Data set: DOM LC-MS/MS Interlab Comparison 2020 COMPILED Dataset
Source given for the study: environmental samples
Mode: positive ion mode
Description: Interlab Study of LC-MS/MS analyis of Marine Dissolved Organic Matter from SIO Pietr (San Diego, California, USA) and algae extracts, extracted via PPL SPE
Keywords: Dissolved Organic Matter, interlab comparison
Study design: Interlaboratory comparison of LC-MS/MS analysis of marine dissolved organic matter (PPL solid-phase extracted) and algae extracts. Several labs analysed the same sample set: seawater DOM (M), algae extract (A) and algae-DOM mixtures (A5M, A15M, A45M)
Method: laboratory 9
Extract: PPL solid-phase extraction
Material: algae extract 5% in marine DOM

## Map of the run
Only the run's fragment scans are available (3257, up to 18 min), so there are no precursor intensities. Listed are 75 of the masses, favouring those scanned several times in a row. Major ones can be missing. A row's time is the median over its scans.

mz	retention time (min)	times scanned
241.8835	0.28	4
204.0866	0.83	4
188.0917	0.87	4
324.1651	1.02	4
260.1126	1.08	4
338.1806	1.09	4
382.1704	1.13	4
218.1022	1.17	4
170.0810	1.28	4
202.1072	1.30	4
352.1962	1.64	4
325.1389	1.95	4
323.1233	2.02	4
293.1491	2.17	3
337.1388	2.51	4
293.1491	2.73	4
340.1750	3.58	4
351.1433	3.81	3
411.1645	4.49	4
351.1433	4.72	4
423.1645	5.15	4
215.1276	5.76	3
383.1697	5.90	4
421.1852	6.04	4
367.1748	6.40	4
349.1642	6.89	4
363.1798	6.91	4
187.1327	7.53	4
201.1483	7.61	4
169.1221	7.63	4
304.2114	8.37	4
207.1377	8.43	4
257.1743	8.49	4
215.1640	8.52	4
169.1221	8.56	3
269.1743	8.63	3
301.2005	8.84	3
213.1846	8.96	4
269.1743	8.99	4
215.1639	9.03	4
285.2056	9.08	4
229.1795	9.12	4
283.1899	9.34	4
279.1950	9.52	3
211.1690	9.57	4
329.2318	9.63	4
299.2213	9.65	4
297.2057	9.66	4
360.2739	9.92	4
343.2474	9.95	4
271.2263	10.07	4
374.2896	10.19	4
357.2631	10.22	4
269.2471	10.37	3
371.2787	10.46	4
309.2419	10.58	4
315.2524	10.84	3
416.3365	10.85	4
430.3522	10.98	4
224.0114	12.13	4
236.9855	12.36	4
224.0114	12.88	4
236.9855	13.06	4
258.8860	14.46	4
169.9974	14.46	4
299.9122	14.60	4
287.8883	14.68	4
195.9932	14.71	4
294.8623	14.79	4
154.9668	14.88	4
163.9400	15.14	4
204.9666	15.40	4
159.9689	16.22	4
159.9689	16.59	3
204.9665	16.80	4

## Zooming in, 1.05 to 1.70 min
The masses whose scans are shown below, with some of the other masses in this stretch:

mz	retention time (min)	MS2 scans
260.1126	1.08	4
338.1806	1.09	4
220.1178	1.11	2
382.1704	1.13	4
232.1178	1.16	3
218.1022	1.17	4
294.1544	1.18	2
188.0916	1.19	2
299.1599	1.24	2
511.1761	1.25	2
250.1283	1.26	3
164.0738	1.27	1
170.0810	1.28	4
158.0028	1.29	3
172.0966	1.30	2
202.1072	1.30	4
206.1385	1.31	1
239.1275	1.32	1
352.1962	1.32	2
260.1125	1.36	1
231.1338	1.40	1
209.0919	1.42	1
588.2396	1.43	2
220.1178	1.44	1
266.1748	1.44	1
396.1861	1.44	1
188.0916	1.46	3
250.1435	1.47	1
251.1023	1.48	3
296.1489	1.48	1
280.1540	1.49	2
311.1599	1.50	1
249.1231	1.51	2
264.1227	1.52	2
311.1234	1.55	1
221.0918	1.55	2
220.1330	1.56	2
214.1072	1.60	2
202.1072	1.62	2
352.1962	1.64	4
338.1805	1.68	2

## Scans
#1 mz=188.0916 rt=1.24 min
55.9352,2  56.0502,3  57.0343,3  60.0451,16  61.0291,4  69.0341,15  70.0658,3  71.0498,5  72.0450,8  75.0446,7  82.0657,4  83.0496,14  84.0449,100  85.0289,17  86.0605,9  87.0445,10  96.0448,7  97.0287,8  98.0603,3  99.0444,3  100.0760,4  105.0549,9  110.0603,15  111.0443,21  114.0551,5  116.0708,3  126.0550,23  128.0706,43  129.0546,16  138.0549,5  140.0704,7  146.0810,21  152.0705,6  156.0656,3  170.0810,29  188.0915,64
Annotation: The ion is C8H14NO4+. Possibly formed in the source.
Annotated peaks:
60.0451: C2H6NO+
69.0341: C4H5O+
71.0498: C4H7O+
72.0450: C3H6NO+
75.0446: C3H7O2+
82.0657: C5H8N+
83.0496: C5H7O+
84.0449: C4H6NO+
85.0289: C4H5O2+
86.0605: C4H8NO+
87.0445: C4H7O2+
96.0448: C5H6NO+ loss of C3H8O3
97.0287: C5H5O2+ loss of C3H9NO2
100.0760: C5H10NO+ loss of C3H4O3
105.0549: C4H9O3+ loss of C4H5NO
110.0603: C6H8NO+ loss of C2H6O3
111.0443: C6H7O2+ loss of C2H7NO2
114.0551: C5H8NO2+ loss of C3H6O2
126.0550: C6H8NO2+ loss of C2H6O2
128.0706: C6H10NO2+ loss of C2H4O2
129.0546: C6H9O3+ loss of C2H5NO
138.0549: C7H8NO2+
140.0704: C7H10NO2+ loss of CH4O2
146.0810: C6H12NO3+ loss of C2H2O
152.0705: C8H10NO2+ loss of 2 H2O
170.0810: C8H12NO3+ loss of H2O
188.0915: C8H14NO4+ (precursor)

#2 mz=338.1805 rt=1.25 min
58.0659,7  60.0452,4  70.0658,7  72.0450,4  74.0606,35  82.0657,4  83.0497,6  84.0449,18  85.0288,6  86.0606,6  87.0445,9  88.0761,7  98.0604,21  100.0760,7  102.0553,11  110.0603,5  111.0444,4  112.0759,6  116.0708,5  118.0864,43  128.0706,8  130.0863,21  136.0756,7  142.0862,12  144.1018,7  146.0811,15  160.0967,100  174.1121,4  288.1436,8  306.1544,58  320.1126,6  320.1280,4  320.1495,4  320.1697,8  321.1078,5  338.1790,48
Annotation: Likely formula C14H27NO8 ([M+H]+, ion C14H28NO8+).
Annotated peaks:
58.0659: C3H8N+
60.0452: C2H6NO+
70.0658: C4H8N+
72.0450: C3H6NO+
74.0606: C3H8NO+
83.0497: C5H7O+
84.0449: C4H6NO+
85.0288: C4H5O2+
86.0606: C4H8NO+
87.0445: C4H7O2+
88.0761: C4H10NO+
98.0604: C5H8NO+
100.0760: C5H10NO+
102.0553: C4H8NO2+
110.0603: C6H8NO+
111.0444: C6H7O2+
112.0759: C6H10NO+
116.0708: C5H10NO2+
118.0864: C5H12NO2+
128.0706: C6H10NO2+
130.0863: C6H12NO2+
136.0756: C8H10NO+
142.0862: C7H12NO2+
144.1018: C7H14NO2+
146.0811: C6H12NO3+
160.0967: C7H14NO3+
174.1121: C8H16NO3+
306.1544: C13H24NO7+ loss of CH4O
338.1790: C14H28NO8+ (precursor)

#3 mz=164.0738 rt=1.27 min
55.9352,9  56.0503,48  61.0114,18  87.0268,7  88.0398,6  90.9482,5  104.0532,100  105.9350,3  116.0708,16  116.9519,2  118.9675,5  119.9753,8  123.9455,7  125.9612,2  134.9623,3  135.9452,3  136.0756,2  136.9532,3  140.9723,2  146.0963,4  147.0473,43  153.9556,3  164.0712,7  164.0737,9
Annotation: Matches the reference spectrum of Methionine methyl ester. Formula C6H13NO2S, ion [M+H]+, structure COC(=O)C(N)CCSC.
Annotated peaks:
56.0503: C3H6N+
61.0114: C2H5S+
87.0268: C4H7S+ loss of C2H7NO2
88.0398: C3H6NO2+ loss of C3H8S
104.0532: C4H10NS+ loss of C2H4O2
116.0708: C5H10NO2+ loss of CH4S
147.0473: C6H11O2S+ loss of NH3
164.0737: C6H14NO2S+ (precursor)

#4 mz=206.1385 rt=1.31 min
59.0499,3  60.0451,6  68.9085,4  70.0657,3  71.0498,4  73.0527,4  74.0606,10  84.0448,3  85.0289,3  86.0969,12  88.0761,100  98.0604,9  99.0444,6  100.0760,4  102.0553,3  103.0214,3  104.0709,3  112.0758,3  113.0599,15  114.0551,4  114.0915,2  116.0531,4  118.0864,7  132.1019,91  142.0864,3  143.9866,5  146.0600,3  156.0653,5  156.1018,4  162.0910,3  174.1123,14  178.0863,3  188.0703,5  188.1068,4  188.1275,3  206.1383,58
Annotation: The ion is C9H20NO4+.
Annotated peaks:
60.0451: C2H6NO+
71.0498: C4H7O+
74.0606: C3H8NO+
86.0969: C5H12N+
88.0761: C4H10NO+
98.0604: C5H8NO+
99.0444: C5H7O2+
100.0760: C5H10NO+
113.0599: C6H9O2+
118.0864: C5H12NO2+ loss of C4H8O2
132.1019: C6H14NO2+ loss of C3H6O2
174.1123: C8H16NO3+ loss of CH4O
206.1383: C9H20NO4+ (precursor)

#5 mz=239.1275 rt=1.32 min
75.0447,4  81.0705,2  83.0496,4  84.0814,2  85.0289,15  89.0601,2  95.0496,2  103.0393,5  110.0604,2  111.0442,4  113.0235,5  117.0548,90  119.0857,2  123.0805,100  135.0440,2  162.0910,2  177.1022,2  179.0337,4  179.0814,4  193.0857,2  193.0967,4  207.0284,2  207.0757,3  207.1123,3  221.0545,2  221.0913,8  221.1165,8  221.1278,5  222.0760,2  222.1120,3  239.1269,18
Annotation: Likely formula C13H18O4 ([M+H]+, ion C13H19O4+).
Annotated peaks:
83.0496: C5H7O+
85.0289: C4H5O2+
103.0393: C4H7O3+
113.0235: C5H5O3+
117.0548: C5H9O3+
123.0805: C8H11O+
239.1269: C13H19O4+ (precursor)

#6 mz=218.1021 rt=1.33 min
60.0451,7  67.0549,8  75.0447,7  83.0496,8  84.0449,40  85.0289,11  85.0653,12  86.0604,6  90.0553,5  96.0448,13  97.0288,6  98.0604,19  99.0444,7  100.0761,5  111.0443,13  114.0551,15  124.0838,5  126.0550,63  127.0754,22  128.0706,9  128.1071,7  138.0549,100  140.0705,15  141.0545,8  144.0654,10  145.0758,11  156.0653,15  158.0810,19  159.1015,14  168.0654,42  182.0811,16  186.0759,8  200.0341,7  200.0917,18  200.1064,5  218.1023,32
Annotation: The ion is C9H16NO5+. Possibly formed in the source.
Annotated peaks:
60.0451: C2H6NO+
67.0549: C5H7+
75.0447: C3H7O2+
83.0496: C5H7O+
84.0449: C4H6NO+
85.0289: C4H5O2+
85.0653: C5H9O+
86.0604: C4H8NO+
90.0553: C3H8NO2+
96.0448: C5H6NO+
97.0288: C5H5O2+
98.0604: C5H8NO+
99.0444: C5H7O2+
100.0761: C5H10NO+
111.0443: C6H7O2+
114.0551: C5H8NO2+
126.0550: C6H8NO2+ loss of C3H8O3
127.0754: C7H11O2+ loss of C2H5NO3
128.0706: C6H10NO2+ loss of C3H6O3
128.1071: C7H14NO+ loss of C2H2O4
138.0549: C7H8NO2+
140.0705: C7H10NO2+ loss of C2H6O3
141.0545: C7H9O3+ loss of C2H7NO2
144.0654: C6H10NO3+ loss of C3H6O2
156.0653: C7H10NO3+ loss of C2H6O2
158.0810: C7H12NO3+ loss of C2H4O2
159.1015: C8H15O3+ loss of CHNO2
168.0654: C8H10NO3+
182.0811: C9H12NO3+ loss of 2 H2O
186.0759: C8H12NO4+ loss of CH4O
200.0917: C9H14NO4+ loss of H2O
218.1023: C9H16NO5+ (precursor)

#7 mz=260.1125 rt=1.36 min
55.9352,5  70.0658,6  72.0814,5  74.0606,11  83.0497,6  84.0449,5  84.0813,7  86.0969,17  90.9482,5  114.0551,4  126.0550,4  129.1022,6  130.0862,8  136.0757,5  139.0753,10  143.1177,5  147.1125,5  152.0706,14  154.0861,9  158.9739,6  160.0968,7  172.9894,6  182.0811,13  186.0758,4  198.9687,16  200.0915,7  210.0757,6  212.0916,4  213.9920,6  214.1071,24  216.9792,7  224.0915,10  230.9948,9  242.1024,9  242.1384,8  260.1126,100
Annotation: The ion is C11H18NO6+.
Annotated peaks:
70.0658: C4H8N+
72.0814: C4H10N+
74.0606: C3H8NO+
83.0497: C5H7O+
84.0449: C4H6NO+
84.0813: C5H10N+
86.0969: C5H12N+
114.0551: C5H8NO2+
126.0550: C6H8NO2+
130.0862: C6H12NO2+
136.0757: C8H10NO+
139.0753: C8H11O2+
152.0706: C8H10NO2+
154.0861: C8H12NO2+
160.0968: C7H14NO3+
182.0811: C9H12NO3+ loss of C2H6O3
186.0758: C8H12NO4+ loss of C3H6O2
200.0915: C9H14NO4+ loss of C2H4O2
210.0757: C10H12NO4+
212.0916: C10H14NO4+ loss of CH4O2
214.1071: C10H16NO4+ loss of CH2O2
224.0915: C11H14NO4+ loss of 2 H2O
242.1024: C11H16NO5+ loss of H2O
260.1126: C11H18NO6+ (precursor)

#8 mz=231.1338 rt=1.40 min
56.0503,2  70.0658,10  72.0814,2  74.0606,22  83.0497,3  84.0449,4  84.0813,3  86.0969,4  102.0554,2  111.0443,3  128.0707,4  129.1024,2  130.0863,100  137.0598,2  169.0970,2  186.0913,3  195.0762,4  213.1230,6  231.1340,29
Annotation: Level 3: related to the [M+H]+ ion of H-thr-pro-oh, CC(O)C(N)C(=O)N1CCCC1C(=O)O, with +CH2 (+14.0157 Da). (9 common, 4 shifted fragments) So [M+H]+ of C10H18N2O4. Treat the relationship as a lead only.
Annotated peaks:
56.0503: C3H6N+
70.0658: C4H8N+
72.0814: C4H10N+
74.0606: C3H8NO+
84.0449: C4H6NO+
84.0813: C5H10N+
86.0969: C5H12N+
102.0554: C4H8NO2+
128.0707: C6H10NO2+
129.1024: C6H13N2O+
130.0863: C6H12NO2+
169.0970: C8H13N2O2+ loss of C2H6O2
213.1230: C10H17N2O3+ loss of H2O
231.1340: C10H19N2O4+ (precursor)

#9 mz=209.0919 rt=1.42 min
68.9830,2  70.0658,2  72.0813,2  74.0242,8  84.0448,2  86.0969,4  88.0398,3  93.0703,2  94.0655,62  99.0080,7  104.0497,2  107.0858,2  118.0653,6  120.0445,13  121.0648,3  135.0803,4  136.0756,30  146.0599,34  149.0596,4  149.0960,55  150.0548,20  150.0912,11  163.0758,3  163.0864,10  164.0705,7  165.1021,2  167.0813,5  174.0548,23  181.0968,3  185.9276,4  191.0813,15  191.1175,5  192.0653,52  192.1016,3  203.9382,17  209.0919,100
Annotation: Tentative: Kynurenine (C10H12N2O3, [M+H]+), Nc1ccccc1C(=O)CC(N)C(=O)O, or a close isomer.
Annotated peaks:
74.0242: C2H4NO2+
88.0398: C3H6NO2+
94.0655: C6H8N+
99.0080: C4H3O3+
104.0497: C7H6N+
118.0653: C8H8N+ loss of C2H5NO3
120.0445: C7H6NO+ loss of C3H7NO2
136.0756: C8H10NO+ loss of C2H3NO2
146.0599: C9H8NO+ loss of CH5NO2
150.0548: C8H8NO2+ loss of C2H5NO
163.0864: C9H11N2O+ loss of CH2O2
164.0705: C9H10NO2+ loss of CH3NO
174.0548: C10H8NO2+ loss of H2O + NH3
192.0653: C10H10NO3+ loss of NH3
209.0919: C10H13N2O3+ (precursor)

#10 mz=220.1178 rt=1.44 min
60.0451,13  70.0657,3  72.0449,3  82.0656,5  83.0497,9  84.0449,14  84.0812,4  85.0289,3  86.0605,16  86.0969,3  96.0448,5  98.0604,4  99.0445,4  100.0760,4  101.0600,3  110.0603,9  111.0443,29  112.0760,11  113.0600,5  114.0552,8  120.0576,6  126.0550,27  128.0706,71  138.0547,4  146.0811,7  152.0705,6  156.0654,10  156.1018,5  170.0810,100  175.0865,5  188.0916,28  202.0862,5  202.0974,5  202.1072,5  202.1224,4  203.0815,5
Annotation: Likely formula C9H17NO5 ([M+H]+, ion C9H18NO5+).
Annotated peaks:
60.0451: C2H6NO+
82.0656: C5H8N+
83.0497: C5H7O+
84.0449: C4H6NO+
86.0605: C4H8NO+
96.0448: C5H6NO+
98.0604: C5H8NO+
110.0603: C6H8NO+
111.0443: C6H7O2+
112.0760: C6H10NO+
113.0600: C6H9O2+
114.0552: C5H8NO2+
126.0550: C6H8NO2+
128.0706: C6H10NO2+ loss of C3H8O3
146.0811: C6H12NO3+ loss of C3H6O2
152.0705: C8H10NO2+
156.0654: C7H10NO3+
156.1018: C8H14NO2+ loss of CH2O2 + H2O
170.0810: C8H12NO3+
188.0916: C8H14NO4+ loss of CH4O
202.1072: C9H16NO4+ loss of H2O

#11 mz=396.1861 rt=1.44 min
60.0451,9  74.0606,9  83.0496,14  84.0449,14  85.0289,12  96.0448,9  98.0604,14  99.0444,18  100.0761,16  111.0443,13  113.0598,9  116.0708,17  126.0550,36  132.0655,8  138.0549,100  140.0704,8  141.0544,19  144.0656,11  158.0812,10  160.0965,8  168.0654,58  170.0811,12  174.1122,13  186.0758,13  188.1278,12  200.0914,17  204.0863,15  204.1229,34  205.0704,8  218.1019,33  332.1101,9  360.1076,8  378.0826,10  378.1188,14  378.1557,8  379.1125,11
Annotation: Likely formula C16H29NO10 ([M+H]+, ion C16H30NO10+).
Annotated peaks:
60.0451: C2H6NO+
74.0606: C3H8NO+
83.0496: C5H7O+
84.0449: C4H6NO+
85.0289: C4H5O2+
96.0448: C5H6NO+
98.0604: C5H8NO+
99.0444: C5H7O2+
100.0761: C5H10NO+
111.0443: C6H7O2+
113.0598: C6H9O2+
116.0708: C5H10NO2+
126.0550: C6H8NO2+
132.0655: C5H10NO3+
138.0549: C7H8NO2+
140.0704: C7H10NO2+
141.0544: C7H9O3+
144.0656: C6H10NO3+
158.0812: C7H12NO3+
160.0965: C7H14NO3+
168.0654: C8H10NO3+
170.0811: C8H12NO3+
174.1122: C8H16NO3+
186.0758: C8H12NO4+
188.1278: C9H18NO3+
200.0914: C9H14NO4+
204.0863: C8H14NO5+
204.1229: C9H18NO4+
205.0704: C8H13O6+
218.1019: C9H16NO5+

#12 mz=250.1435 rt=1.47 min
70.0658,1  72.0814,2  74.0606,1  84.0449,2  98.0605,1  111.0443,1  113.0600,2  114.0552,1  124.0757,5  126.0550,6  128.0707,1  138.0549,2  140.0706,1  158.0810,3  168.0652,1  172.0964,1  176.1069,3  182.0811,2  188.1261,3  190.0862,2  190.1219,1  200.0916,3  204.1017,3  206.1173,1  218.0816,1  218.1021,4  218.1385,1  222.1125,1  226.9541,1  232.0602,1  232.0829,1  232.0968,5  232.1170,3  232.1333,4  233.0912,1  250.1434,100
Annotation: The ion is C14H20NO3+.
Annotated peaks:
70.0658: C4H8N+
72.0814: C4H10N+
74.0606: C3H8NO+
84.0449: C4H6NO+
98.0605: C5H8NO+
111.0443: C6H7O2+
113.0600: C6H9O2+
114.0552: C5H8NO2+
124.0757: C7H10NO+
126.0550: C6H8NO2+
128.0707: C6H10NO2+
138.0549: C7H8NO2+
140.0706: C7H10NO2+
158.0810: C7H12NO3+ loss of C7H8
168.0652: C8H10NO3+ loss of C6H10
172.0964: C8H14NO3+ loss of C6H6
176.1069: C11H14NO+ loss of C3H6O2
182.0811: C9H12NO3+ loss of C5H8
190.0862: C11H12NO2+ loss of C3H8O
204.1017: C12H14NO2+ loss of C2H6O
206.1173: C12H16NO2+ loss of C2H4O
222.1125: C12H16NO3+ loss of C2H4
232.1333: C14H18NO2+ loss of H2O
250.1434: C14H20NO3+ (precursor)

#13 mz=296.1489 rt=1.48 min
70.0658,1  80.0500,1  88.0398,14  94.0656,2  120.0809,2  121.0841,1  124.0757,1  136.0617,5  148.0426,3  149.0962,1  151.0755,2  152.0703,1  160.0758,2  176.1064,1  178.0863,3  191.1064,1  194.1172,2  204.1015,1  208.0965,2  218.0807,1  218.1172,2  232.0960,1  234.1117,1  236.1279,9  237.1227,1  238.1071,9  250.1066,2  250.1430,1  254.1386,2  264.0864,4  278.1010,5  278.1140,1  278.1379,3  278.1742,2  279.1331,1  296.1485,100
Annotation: The ion is C15H22NO5+.
Annotated peaks:
70.0658: C4H8N+
80.0500: C5H6N+
88.0398: C3H6NO2+
94.0656: C6H8N+
120.0809: C8H10N+
124.0757: C7H10NO+
136.0617: C4H10NO4+
149.0962: C10H13O+
151.0755: C9H11O2+
152.0703: C8H10NO2+
160.0758: C10H10NO+
176.1064: C11H14NO+
178.0863: C10H12NO2+
191.1064: C12H15O2+
194.1172: C11H16NO2+
204.1015: C12H14NO2+ loss of C3H8O3
208.0965: C11H14NO3+ loss of C4H8O2
218.0807: C12H12NO3+
218.1172: C13H16NO2+ loss of C2H6O3
236.1279: C13H18NO3+ loss of C2H4O2
238.1071: C12H16NO4+ loss of C3H6O
254.1386: C13H20NO4+ loss of C2H2O
296.1485: C15H22NO5+ (precursor)

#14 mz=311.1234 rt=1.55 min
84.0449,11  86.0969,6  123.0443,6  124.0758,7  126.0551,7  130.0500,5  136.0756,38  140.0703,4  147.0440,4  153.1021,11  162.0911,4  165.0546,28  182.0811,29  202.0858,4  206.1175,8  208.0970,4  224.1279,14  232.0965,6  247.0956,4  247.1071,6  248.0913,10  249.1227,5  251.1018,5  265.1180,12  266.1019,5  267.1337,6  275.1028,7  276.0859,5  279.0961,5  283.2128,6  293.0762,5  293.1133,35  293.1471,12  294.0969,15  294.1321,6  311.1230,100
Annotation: Likely formula C14H18N2O6 ([M+H]+, ion C14H19N2O6+).
Annotated peaks:
84.0449: C4H6NO+
86.0969: C5H12N+
123.0443: C7H7O2+
124.0758: C7H10NO+
126.0551: C6H8NO2+
130.0500: C5H8NO3+
136.0756: C8H10NO+
140.0703: C7H10NO2+
147.0440: C9H7O2+
153.1021: C8H13N2O+
162.0911: C10H12NO+
165.0546: C9H9O3+
182.0811: C9H12NO3+
202.0858: C12H12NO2+
206.1175: C12H16NO2+
208.0970: C11H14NO3+
224.1279: C12H18NO3+ loss of C2HNO3
232.0965: C13H14NO3+ loss of CH5NO3
248.0913: C13H14NO4+ loss of CH5NO2
265.1180: C13H17N2O4+ loss of CH2O2
266.1019: C13H16NO5+ loss of CH3NO
267.1337: C13H19N2O4+ loss of CO2
275.1028: C14H15N2O4+ loss of 2 H2O
293.1133: C14H17N2O5+ loss of H2O
294.0969: C14H16NO6+ loss of NH3
311.1230: C14H19N2O6+ (precursor)
Chance of each structure for C14H18N2O6 [M+H]+:
NC(=O)CCC(NC(Cc1ccc(O)cc1)C(=O)O)C(=O)O: 0.21
Glutamyltyrosine, NC(CCC(=O)NC(Cc1ccc(O)cc1)C(=O)O)C(=O)O: 0.15
not listed: 0.64

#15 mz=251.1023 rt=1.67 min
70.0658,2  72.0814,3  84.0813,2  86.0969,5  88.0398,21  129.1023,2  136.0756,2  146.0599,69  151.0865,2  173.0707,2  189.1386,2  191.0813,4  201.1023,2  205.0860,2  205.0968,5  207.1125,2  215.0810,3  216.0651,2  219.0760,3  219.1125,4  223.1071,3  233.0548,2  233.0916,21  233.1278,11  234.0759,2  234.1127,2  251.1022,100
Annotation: Likely formula C12H14N2O4 ([M+H]+, ion C12H15N2O4+).
Annotated peaks:
72.0814: C4H10N+
88.0398: C3H6NO2+
146.0599: C9H8NO+
191.0813: C10H11N2O2+ loss of C2H4O2
205.0968: C11H13N2O2+ loss of CH2O2
219.0760: C11H11N2O3+ loss of CH4O
251.1022: C12H15N2O4+ (precursor)
Chance of each structure for C12H14N2O4 [M+H]+:
COC(=O)C(N)CC1(O)C(=O)Nc2ccccc21 (in silico): 0.10
not listed: 0.90

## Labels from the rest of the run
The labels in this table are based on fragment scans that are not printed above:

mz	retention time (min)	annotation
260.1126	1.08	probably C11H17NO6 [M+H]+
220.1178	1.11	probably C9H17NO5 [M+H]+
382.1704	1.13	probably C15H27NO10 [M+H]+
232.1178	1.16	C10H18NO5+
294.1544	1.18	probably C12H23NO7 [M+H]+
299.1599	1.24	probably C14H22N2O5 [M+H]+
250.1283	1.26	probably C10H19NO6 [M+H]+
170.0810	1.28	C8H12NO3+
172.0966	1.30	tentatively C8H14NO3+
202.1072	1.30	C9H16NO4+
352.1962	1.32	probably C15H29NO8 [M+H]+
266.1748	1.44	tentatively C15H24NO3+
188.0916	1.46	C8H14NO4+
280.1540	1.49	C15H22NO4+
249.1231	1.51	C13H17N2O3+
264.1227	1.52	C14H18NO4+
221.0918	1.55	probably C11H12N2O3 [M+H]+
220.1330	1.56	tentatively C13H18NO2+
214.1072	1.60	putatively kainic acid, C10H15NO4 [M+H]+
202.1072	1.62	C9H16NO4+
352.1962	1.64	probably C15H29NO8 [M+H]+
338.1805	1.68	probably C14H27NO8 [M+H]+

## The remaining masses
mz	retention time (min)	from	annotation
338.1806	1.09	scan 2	probably C14H27NO8 [M+H]+
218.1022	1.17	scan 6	C9H16NO5+
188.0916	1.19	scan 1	C8H14NO4+
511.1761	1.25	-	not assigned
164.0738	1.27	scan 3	putatively Methionine methyl ester, C6H13NO2S [M+H]+
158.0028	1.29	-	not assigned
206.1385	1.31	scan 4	C9H20NO4+
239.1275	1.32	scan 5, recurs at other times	probably C13H18O4 [M+H]+ (perhaps background, or a peak's tail)
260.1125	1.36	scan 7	C11H18NO6+
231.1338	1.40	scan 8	probably C10H18N2O4 [M+H]+
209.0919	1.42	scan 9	tentatively Kynurenine or an isomer, C10H12N2O3 [M+H]+
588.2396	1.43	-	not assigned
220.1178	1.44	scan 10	probably C9H17NO5 [M+H]+
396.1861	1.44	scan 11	probably C16H29NO10 [M+H]+
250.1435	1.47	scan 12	C14H20NO3+
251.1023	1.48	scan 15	probably C12H14N2O4 [M+H]+
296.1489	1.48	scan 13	C15H22NO5+
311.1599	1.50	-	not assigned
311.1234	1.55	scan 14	probably C14H18N2O6 [M+H]+